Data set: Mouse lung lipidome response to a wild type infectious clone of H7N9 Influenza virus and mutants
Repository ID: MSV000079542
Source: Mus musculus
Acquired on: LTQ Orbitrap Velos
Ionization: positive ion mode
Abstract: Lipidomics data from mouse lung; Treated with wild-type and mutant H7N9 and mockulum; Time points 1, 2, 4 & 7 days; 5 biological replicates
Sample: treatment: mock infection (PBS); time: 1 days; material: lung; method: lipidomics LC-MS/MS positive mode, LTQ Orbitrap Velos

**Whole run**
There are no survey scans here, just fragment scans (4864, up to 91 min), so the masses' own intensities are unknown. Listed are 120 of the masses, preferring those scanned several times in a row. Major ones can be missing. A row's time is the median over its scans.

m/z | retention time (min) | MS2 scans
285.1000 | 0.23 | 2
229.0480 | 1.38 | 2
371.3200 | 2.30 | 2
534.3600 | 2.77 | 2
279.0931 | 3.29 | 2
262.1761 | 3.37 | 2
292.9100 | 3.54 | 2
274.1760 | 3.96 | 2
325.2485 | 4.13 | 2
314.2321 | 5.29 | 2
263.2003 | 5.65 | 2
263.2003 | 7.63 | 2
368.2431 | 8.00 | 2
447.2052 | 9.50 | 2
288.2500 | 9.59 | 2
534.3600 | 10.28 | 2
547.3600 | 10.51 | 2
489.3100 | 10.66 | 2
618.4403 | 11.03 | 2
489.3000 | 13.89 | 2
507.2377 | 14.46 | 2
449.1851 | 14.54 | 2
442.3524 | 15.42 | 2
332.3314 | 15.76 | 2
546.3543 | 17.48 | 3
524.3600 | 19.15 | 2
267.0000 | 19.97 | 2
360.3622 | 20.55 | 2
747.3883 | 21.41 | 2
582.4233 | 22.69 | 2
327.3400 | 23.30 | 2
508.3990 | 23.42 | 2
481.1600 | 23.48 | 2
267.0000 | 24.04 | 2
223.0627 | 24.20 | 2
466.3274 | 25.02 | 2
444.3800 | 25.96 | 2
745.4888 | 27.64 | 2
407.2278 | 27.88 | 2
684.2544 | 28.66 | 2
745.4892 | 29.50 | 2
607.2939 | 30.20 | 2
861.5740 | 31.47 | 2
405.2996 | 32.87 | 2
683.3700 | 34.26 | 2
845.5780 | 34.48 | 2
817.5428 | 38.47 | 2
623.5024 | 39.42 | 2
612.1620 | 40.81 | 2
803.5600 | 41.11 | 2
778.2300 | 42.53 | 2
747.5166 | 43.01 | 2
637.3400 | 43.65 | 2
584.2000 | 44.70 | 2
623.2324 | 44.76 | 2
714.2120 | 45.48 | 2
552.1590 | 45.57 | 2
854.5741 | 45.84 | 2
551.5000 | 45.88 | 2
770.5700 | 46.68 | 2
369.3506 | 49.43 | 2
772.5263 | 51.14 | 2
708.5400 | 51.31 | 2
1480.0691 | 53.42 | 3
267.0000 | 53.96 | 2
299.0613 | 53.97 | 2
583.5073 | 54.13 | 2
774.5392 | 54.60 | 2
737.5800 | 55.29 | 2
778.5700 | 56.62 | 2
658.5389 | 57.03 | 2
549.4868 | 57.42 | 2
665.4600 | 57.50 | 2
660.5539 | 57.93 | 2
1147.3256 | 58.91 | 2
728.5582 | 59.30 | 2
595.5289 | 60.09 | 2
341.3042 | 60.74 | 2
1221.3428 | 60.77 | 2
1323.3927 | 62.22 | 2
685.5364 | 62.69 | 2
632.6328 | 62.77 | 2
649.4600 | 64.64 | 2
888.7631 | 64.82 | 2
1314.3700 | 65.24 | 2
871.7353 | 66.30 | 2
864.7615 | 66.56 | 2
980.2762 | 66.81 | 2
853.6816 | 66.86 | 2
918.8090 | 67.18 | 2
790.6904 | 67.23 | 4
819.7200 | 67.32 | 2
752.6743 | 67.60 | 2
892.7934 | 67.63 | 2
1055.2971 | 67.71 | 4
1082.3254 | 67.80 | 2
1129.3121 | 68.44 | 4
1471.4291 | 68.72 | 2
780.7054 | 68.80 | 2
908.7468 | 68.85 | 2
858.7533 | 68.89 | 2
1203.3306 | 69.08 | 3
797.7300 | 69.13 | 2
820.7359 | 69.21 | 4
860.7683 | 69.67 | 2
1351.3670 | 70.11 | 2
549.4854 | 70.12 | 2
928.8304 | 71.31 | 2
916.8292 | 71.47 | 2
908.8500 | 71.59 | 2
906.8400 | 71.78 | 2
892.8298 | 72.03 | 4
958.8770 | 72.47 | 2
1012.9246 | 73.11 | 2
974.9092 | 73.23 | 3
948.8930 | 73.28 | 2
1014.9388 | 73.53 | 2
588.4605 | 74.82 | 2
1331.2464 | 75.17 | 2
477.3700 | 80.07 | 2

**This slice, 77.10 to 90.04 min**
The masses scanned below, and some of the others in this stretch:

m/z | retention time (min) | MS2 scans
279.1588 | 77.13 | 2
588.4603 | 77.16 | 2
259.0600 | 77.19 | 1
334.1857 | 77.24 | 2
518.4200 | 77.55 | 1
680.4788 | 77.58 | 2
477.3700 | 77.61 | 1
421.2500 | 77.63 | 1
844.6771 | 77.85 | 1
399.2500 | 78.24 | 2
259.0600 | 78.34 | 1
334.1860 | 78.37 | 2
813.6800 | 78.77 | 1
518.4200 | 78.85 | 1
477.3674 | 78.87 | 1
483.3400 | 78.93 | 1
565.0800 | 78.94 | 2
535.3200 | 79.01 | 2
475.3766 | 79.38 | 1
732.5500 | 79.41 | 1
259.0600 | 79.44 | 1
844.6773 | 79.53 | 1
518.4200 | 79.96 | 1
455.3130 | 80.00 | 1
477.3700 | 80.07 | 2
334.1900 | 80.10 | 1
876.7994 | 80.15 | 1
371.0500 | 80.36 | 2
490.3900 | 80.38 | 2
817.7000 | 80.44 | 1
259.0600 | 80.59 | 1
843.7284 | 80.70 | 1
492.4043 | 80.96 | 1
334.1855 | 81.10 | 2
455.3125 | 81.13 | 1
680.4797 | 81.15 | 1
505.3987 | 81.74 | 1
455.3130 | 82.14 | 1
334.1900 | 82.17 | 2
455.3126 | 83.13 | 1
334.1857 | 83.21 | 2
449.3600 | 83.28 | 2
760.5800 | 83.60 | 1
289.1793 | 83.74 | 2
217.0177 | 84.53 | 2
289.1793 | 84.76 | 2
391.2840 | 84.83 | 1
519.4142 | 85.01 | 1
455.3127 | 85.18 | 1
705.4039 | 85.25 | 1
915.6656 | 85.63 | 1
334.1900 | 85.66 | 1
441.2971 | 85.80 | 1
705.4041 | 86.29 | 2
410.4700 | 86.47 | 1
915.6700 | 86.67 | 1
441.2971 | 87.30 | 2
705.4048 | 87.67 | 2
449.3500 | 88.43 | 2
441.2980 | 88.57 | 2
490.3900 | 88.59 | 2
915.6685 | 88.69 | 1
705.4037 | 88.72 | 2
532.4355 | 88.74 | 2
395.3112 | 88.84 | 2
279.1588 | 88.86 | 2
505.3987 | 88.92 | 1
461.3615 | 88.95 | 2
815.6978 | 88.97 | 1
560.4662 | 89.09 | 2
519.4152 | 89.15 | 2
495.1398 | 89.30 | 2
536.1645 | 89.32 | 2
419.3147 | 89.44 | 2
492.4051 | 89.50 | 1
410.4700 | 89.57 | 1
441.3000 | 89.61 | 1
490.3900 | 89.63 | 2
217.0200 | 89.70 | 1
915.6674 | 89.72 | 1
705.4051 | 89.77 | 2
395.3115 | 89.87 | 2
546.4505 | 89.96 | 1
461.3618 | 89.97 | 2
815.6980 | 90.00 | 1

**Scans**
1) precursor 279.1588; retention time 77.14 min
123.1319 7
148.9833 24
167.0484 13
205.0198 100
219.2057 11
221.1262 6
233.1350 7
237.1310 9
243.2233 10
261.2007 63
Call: The ion is C16H23O4+. A better scan would help confirm this. Much of the strong signal is not assigned to this ion.

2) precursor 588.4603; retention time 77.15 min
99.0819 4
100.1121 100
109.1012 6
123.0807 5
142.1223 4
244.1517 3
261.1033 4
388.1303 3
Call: Ion formula probably C36H62NO5+. A better scan would help confirm this. Confidence 0.73.
Peak formulas, by exact mass: m/z 100.1121 C6H14N+ | m/z 109.1012 C8H13+ | m/z 123.0807 C8H11O+ | m/z 142.1223 C8H16NO+

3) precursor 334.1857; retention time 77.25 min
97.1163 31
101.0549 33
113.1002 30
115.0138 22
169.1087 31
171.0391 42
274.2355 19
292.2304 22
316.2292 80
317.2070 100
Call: Unknown.

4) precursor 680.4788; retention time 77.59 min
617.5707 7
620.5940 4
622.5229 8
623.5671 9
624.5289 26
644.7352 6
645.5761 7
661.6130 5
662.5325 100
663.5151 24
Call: Ion formula probably C42H67NO4P+. Another ion of the same compound would help confirm this. Much of the strong signal is not assigned to this ion.

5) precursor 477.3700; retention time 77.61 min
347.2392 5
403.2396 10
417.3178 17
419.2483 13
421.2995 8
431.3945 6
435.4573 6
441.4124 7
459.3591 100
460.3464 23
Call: Candidate ion formulas, none certain: C28H49N2O4+ 0.30. Precursor loses H2O to 459.3591.

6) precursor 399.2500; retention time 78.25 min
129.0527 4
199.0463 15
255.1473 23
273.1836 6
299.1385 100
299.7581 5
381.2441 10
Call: The ion is C18H40O7P+. A better scan would help confirm this. Much of the strong signal is not assigned to this ion.

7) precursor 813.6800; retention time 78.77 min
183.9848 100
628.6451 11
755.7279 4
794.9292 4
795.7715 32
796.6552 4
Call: Ion formula probably C47H94N2O6P+. A better scan would help confirm this. Much of the strong signal is not assigned to this ion.

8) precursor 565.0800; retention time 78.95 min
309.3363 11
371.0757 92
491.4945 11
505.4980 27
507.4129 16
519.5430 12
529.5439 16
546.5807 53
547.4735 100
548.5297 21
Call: Ion formula probably C16H27N2O16P2+. A better scan would help confirm this.

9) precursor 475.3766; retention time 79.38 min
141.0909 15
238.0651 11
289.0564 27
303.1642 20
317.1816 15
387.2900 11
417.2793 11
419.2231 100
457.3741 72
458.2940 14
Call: Ion formula probably C30H51O4+. Much of the strong signal is not assigned to this ion.

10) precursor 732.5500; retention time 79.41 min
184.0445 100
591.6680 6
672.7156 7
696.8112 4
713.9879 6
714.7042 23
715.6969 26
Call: Candidate ion formulas, none certain: C40H79NO8P+ 0.13.

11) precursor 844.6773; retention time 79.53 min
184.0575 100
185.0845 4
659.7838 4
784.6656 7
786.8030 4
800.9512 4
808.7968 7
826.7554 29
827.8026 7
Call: Ion formula probably C48H95NO8P+.

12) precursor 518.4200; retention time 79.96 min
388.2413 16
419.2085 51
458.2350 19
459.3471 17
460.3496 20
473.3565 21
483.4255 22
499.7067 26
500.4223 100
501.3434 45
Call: Ion formula probably C32H56NO4+. Much of the strong signal is not assigned to this ion.

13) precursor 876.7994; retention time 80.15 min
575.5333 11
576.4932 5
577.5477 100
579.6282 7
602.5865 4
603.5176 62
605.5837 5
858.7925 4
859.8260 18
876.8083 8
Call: Ion formula probably C55H106NO6+.

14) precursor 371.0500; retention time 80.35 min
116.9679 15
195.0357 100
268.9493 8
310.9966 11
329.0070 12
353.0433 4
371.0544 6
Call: Candidate ion formulas, none certain: C15H16O9P+ 0.30.

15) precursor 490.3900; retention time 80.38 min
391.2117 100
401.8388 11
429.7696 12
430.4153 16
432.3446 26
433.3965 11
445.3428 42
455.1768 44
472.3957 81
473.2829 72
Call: Ion formula probably C30H52NO4+. A better scan would help confirm this. Much of the strong signal is not assigned to this ion.

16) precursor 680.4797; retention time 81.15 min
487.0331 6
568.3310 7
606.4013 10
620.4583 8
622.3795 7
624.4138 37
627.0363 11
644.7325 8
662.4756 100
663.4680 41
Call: Ion formula probably C42H67NO4P+. Another ion of the same compound would help confirm this.

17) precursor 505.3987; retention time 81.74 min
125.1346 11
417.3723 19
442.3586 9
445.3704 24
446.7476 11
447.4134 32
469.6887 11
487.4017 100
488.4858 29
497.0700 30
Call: Ion formula probably C30H53N2O4+. A better scan would help confirm this. Much of the strong signal is not assigned to this ion.

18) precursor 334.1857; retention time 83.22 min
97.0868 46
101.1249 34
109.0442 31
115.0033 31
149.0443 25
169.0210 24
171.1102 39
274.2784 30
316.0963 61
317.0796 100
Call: Fragments with one fitting formula: 115.0033 C4H3O4+.

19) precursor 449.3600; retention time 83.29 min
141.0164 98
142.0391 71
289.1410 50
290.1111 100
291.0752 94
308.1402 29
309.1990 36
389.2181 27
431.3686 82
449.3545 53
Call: No confident match or formula.

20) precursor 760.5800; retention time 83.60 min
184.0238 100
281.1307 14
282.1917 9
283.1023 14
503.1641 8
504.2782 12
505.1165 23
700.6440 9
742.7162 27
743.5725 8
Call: Ion formula probably C42H83NO8P+. A better scan would help confirm this. Confidence 0.58.
Peak formulas, by exact mass: m/z 184.0238 C7H6NO5+ | m/z 281.1307 C15H22O3P+

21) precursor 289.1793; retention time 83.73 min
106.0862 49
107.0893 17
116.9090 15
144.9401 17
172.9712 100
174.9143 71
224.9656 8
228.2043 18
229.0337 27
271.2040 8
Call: Ion formula probably C18H25O3+. The call may need more than this one scan. Much of the strong signal is not assigned to this ion.

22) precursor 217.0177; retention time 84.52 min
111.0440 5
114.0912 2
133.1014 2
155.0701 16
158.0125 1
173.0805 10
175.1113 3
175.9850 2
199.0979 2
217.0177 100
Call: Fragments with one fitting formula: 111.0440 C6H7O2+.

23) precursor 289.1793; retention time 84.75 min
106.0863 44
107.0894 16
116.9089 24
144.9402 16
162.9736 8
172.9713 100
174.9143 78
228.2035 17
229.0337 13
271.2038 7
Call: Ion formula probably C18H25O3+. The call may need more than this one scan. Much of the strong signal is not assigned to this ion.

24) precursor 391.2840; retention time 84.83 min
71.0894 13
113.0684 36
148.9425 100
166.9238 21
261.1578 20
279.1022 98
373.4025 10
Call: Ion formula probably C24H39O4+. A better scan would help confirm this. Much of the strong signal is not assigned to this ion.

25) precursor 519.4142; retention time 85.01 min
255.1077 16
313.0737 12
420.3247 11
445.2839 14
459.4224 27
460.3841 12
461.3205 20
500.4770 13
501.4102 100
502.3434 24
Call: Ion formula probably C31H55N2O4+.

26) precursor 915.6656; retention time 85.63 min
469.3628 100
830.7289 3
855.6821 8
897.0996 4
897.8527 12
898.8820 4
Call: Ion formula probably C56H92NaO8+. Confidence 0.57.
Peak formulas, by exact mass: m/z 469.3628 C29H50NaO3+

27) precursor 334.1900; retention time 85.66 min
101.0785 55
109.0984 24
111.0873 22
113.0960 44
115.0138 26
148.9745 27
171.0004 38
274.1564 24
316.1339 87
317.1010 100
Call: Fragments with one fitting formula: 113.0960 C7H13O+.

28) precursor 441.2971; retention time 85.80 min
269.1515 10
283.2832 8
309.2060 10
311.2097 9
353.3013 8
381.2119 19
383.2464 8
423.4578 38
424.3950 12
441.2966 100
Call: The ion is C26H42NaO4+. Another ion of the same compound would help confirm this.

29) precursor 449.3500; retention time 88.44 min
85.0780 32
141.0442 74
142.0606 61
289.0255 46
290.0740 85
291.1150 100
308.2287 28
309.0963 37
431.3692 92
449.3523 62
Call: Fragments with one fitting formula: 142.0606 C5H8N3O2+, 141.0442 C9H5N2+.

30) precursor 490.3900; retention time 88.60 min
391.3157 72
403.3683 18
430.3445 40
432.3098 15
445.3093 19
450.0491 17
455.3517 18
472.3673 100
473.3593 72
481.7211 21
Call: Ion formula probably C30H52NO4+. A better scan would help confirm this.

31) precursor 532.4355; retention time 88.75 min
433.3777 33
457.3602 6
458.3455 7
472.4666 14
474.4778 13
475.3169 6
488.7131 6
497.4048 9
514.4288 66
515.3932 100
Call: Ion formula probably C33H58NO4+. A better scan would help confirm this.

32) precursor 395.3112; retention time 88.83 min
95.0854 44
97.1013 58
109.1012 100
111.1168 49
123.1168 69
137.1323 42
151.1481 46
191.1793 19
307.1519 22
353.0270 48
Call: Candidate ion formulas, none certain: C19H43N2O6+ 0.18. Fragments with one fitting formula: 151.1481 C11H19+, 137.1323 C10H17+, 123.1168 C9H15+, 111.1168 C8H15+, 109.1012 C8H13+, 97.1013 C7H13+, 95.0854 C7H11+.

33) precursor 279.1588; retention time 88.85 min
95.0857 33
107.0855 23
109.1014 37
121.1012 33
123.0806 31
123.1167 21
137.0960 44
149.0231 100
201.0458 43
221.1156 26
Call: Ion C16H23O4+, likely [M+H]+ of C16H22O4; structure open. Confidence 0.84.
Candidates for C16H22O4 [M+H]+, with the chance of each: Dibutyl phthalate, CCCCOC(=O)c1ccccc1C(=O)OCCCC, p=0.20 | something else, p=0.80
Peak formulas, by exact mass: m/z 95.0857 C7H11+ (loss of C9H12O4) | m/z 107.0855 C8H11+ (loss of C8H12O4) | m/z 109.1014 C8H13+ (loss of C8H10O4) | m/z 121.1012 C9H13+ (loss of C7H10O4) | m/z 123.0806 C8H11O+ (loss of C8H12O3) | m/z 123.1167 C9H15+ (loss of C7H8O4) | m/z 137.0960 C9H13O+ (loss of C7H10O3) | m/z 149.0231 C8H5O3+ (loss of C8H18O)

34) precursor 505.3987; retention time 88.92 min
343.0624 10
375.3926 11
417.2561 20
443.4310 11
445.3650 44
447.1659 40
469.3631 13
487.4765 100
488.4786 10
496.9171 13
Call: Ion formula probably C30H53N2O4+. A better scan would help confirm this. Much of the strong signal is not assigned to this ion.

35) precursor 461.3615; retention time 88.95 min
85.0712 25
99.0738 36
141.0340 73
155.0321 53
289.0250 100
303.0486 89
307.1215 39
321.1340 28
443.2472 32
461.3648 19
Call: The ion is C29H49O4+. A better scan would help confirm this. Much of the strong signal is not assigned to this ion.

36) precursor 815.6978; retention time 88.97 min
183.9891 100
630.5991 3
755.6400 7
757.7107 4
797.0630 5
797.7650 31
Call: Ion formula probably C47H96N2O6P+. A better scan would help confirm this.

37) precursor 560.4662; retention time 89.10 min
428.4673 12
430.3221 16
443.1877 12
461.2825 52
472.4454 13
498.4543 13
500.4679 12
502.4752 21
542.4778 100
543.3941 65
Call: Ion formula probably C35H62NO4+. A better scan would help confirm this. Much of the strong signal is not assigned to this ion.

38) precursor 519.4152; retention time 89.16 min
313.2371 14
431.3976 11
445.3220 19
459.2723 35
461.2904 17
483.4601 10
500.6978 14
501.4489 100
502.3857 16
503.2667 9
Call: Ion formula probably C31H55N2O4+. A better scan would help confirm this.

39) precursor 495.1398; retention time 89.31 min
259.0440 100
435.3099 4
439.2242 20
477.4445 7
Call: Candidate ion formulas, none certain: C23H28O10P+ 0.10.

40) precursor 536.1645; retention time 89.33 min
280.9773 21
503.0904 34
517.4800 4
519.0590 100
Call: Likely siloxane background ion. A better scan would help confirm this. Confidence 0.93.

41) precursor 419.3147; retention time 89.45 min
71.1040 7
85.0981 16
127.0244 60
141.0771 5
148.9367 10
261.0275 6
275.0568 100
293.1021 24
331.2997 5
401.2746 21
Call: Ion formula probably C26H43O4+. A better scan would help confirm this. Much of the strong signal is not assigned to this ion.

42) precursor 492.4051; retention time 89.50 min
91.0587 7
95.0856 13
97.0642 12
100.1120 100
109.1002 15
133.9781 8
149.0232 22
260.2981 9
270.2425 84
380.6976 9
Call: Ion formula probably C30H54NO4+. A better scan would help confirm this. Confidence 0.74.
Peak formulas, by exact mass: m/z 95.0856 C7H11+ | m/z 97.0642 C6H9O+ | m/z 109.1002 C8H13+ | m/z 149.0232 C8H5O3+ | m/z 270.2425 C16H32NO2+

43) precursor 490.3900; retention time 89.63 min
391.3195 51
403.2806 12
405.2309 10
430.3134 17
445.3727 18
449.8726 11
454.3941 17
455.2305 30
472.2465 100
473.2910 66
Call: Ion formula probably C30H52NO4+. A better scan would help confirm this.

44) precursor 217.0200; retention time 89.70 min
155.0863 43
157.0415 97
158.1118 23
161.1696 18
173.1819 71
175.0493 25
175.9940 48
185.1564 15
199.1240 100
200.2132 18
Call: Unassigned.

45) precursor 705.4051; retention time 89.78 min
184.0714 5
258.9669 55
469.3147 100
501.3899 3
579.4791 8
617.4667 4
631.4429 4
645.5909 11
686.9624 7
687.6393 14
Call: Ion formula probably C36H57N4O10+. Confidence 0.52.
Peak formulas, by exact mass: m/z 184.0714 C7H10N3O3+ | m/z 469.3147 C26H45O7+

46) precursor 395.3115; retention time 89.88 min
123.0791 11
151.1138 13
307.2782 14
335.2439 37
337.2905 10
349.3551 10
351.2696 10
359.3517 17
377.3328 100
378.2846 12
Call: Precursor loses NH3 to 378.2846.

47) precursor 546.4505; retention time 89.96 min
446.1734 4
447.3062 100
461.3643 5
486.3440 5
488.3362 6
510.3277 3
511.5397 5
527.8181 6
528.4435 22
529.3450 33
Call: Ion formula probably C34H60NO4+. A better scan would help confirm this. Much of the strong signal is not assigned to this ion.

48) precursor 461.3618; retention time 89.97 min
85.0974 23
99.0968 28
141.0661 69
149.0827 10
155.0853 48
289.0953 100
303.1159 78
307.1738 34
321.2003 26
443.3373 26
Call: The ion is C29H49O4+. A better scan would help confirm this. Much of the strong signal is not assigned to this ion.

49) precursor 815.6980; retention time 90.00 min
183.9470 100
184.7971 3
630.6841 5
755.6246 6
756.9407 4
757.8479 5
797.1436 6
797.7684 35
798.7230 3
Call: Ion formula probably C47H96N2O6P+. Much of the strong signal is not assigned to this ion.

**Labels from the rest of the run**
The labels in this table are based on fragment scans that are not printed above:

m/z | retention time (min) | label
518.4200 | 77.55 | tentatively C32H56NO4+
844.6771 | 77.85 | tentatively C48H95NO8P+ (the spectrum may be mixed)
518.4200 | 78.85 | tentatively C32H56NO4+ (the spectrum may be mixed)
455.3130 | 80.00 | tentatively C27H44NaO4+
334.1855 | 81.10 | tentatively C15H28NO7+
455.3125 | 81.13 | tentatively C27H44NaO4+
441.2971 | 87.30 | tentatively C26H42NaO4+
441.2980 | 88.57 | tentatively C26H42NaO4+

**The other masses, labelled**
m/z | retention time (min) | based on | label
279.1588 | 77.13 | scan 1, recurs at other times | probably C16H23O4+ (the spectrum may be mixed) (perhaps background, or a peak's tail)
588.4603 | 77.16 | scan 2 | tentatively C36H62NO5+
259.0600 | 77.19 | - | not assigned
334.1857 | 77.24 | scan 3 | not assigned
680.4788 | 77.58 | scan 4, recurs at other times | tentatively C42H67NO4P+ (the spectrum may be mixed) (perhaps background, or a peak's tail)
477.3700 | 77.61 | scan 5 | not assigned
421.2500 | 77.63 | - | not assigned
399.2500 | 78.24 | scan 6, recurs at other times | probably C18H40O7P+ (the spectrum may be mixed) (perhaps background, or a peak's tail)
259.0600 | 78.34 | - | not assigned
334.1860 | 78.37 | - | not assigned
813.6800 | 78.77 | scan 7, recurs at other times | tentatively C47H94N2O6P+ (the spectrum may be mixed) (perhaps background, or a peak's tail)
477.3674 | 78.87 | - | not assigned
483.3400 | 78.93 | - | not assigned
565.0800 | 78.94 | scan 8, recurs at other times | tentatively C16H27N2O16P2+ (perhaps background, or a peak's tail)
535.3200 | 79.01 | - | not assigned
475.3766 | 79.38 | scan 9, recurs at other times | tentatively C30H51O4+ (the spectrum may be mixed) (perhaps background, or a peak's tail)
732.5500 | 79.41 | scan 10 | not assigned
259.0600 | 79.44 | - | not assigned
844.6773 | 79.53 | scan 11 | tentatively C48H95NO8P+
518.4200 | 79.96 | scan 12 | tentatively C32H56NO4+ (the spectrum may be mixed)
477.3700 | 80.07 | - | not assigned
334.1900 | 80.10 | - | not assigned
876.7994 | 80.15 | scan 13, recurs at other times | tentatively C55H106NO6+ (perhaps background, or a peak's tail)
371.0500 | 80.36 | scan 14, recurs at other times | not assigned (perhaps background, or a peak's tail)
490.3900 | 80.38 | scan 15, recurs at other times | tentatively C30H52NO4+ (the spectrum may be mixed) (perhaps background, or a peak's tail)
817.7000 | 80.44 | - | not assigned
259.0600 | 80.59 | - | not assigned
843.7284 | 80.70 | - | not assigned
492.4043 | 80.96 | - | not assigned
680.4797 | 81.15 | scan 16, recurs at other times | tentatively C42H67NO4P+ (perhaps background, or a peak's tail)
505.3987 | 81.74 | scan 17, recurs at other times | tentatively C30H53N2O4+ (the spectrum may be mixed) (perhaps background, or a peak's tail)
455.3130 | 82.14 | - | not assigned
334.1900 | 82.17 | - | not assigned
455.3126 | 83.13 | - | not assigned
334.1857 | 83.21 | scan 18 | not assigned
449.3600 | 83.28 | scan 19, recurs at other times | not assigned (perhaps background, or a peak's tail)
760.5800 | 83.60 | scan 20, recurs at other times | tentatively C42H83NO8P+ (perhaps background, or a peak's tail)
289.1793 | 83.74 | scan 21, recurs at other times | tentatively C18H25O3+ (the spectrum may be mixed) (perhaps background, or a peak's tail)
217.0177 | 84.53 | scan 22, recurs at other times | not assigned (perhaps background, or a peak's tail)
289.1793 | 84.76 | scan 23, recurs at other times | tentatively C18H25O3+ (the spectrum may be mixed) (perhaps background, or a peak's tail)
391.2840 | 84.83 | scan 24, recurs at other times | tentatively C24H39O4+ (the spectrum may be mixed) (perhaps background, or a peak's tail)
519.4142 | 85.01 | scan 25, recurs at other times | tentatively C31H55N2O4+ (perhaps background, or a peak's tail)
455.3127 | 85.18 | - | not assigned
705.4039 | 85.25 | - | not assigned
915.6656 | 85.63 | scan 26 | tentatively C56H92NaO8+
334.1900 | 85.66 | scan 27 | not assigned
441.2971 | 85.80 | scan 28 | probably C26H42NaO4+
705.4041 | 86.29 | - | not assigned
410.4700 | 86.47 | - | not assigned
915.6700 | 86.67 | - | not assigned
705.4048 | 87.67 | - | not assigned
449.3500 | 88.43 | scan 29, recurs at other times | not assigned (perhaps background, or a peak's tail)
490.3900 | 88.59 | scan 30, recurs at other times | tentatively C30H52NO4+ (perhaps background, or a peak's tail)
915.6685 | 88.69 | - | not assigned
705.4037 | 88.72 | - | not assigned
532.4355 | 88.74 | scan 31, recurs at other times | tentatively C33H58NO4+ (perhaps background, or a peak's tail)
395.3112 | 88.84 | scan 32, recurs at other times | not assigned (perhaps background, or a peak's tail)
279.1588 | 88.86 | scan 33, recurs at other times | probably C16H22O4 [M+H]+ (perhaps background, or a peak's tail)
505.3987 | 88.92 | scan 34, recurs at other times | tentatively C30H53N2O4+ (the spectrum may be mixed) (perhaps background, or a peak's tail)
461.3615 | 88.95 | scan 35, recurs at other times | probably C29H49O4+ (the spectrum may be mixed) (perhaps background, or a peak's tail)
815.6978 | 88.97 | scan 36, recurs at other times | tentatively C47H96N2O6P+ (perhaps background, or a peak's tail)
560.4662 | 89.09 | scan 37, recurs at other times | tentatively C35H62NO4+ (the spectrum may be mixed) (perhaps background, or a peak's tail)
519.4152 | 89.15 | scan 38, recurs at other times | tentatively C31H55N2O4+ (perhaps background, or a peak's tail)
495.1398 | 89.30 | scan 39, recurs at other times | not assigned (perhaps background, or a peak's tail)
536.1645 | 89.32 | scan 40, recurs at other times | probably a siloxane background ion (perhaps background, or a peak's tail)
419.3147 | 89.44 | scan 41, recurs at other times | tentatively C26H43O4+ (the spectrum may be mixed) (perhaps background, or a peak's tail)
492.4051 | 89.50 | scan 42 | tentatively C30H54NO4+
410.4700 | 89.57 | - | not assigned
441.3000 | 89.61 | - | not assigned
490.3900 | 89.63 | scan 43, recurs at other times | tentatively C30H52NO4+ (perhaps background, or a peak's tail)
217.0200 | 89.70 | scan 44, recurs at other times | not assigned (perhaps background, or a peak's tail)
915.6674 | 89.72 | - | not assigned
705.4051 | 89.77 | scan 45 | tentatively C36H57N4O10+
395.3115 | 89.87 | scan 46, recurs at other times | not assigned (perhaps background, or a peak's tail)
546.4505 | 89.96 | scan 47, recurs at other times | tentatively C34H60NO4+ (the spectrum may be mixed) (perhaps background, or a peak's tail)
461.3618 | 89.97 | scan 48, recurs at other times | probably C29H49O4+ (the spectrum may be mixed) (perhaps background, or a peak's tail)
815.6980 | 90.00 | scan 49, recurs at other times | tentatively C47H96N2O6P+ (the spectrum may be mixed) (perhaps background, or a peak's tail)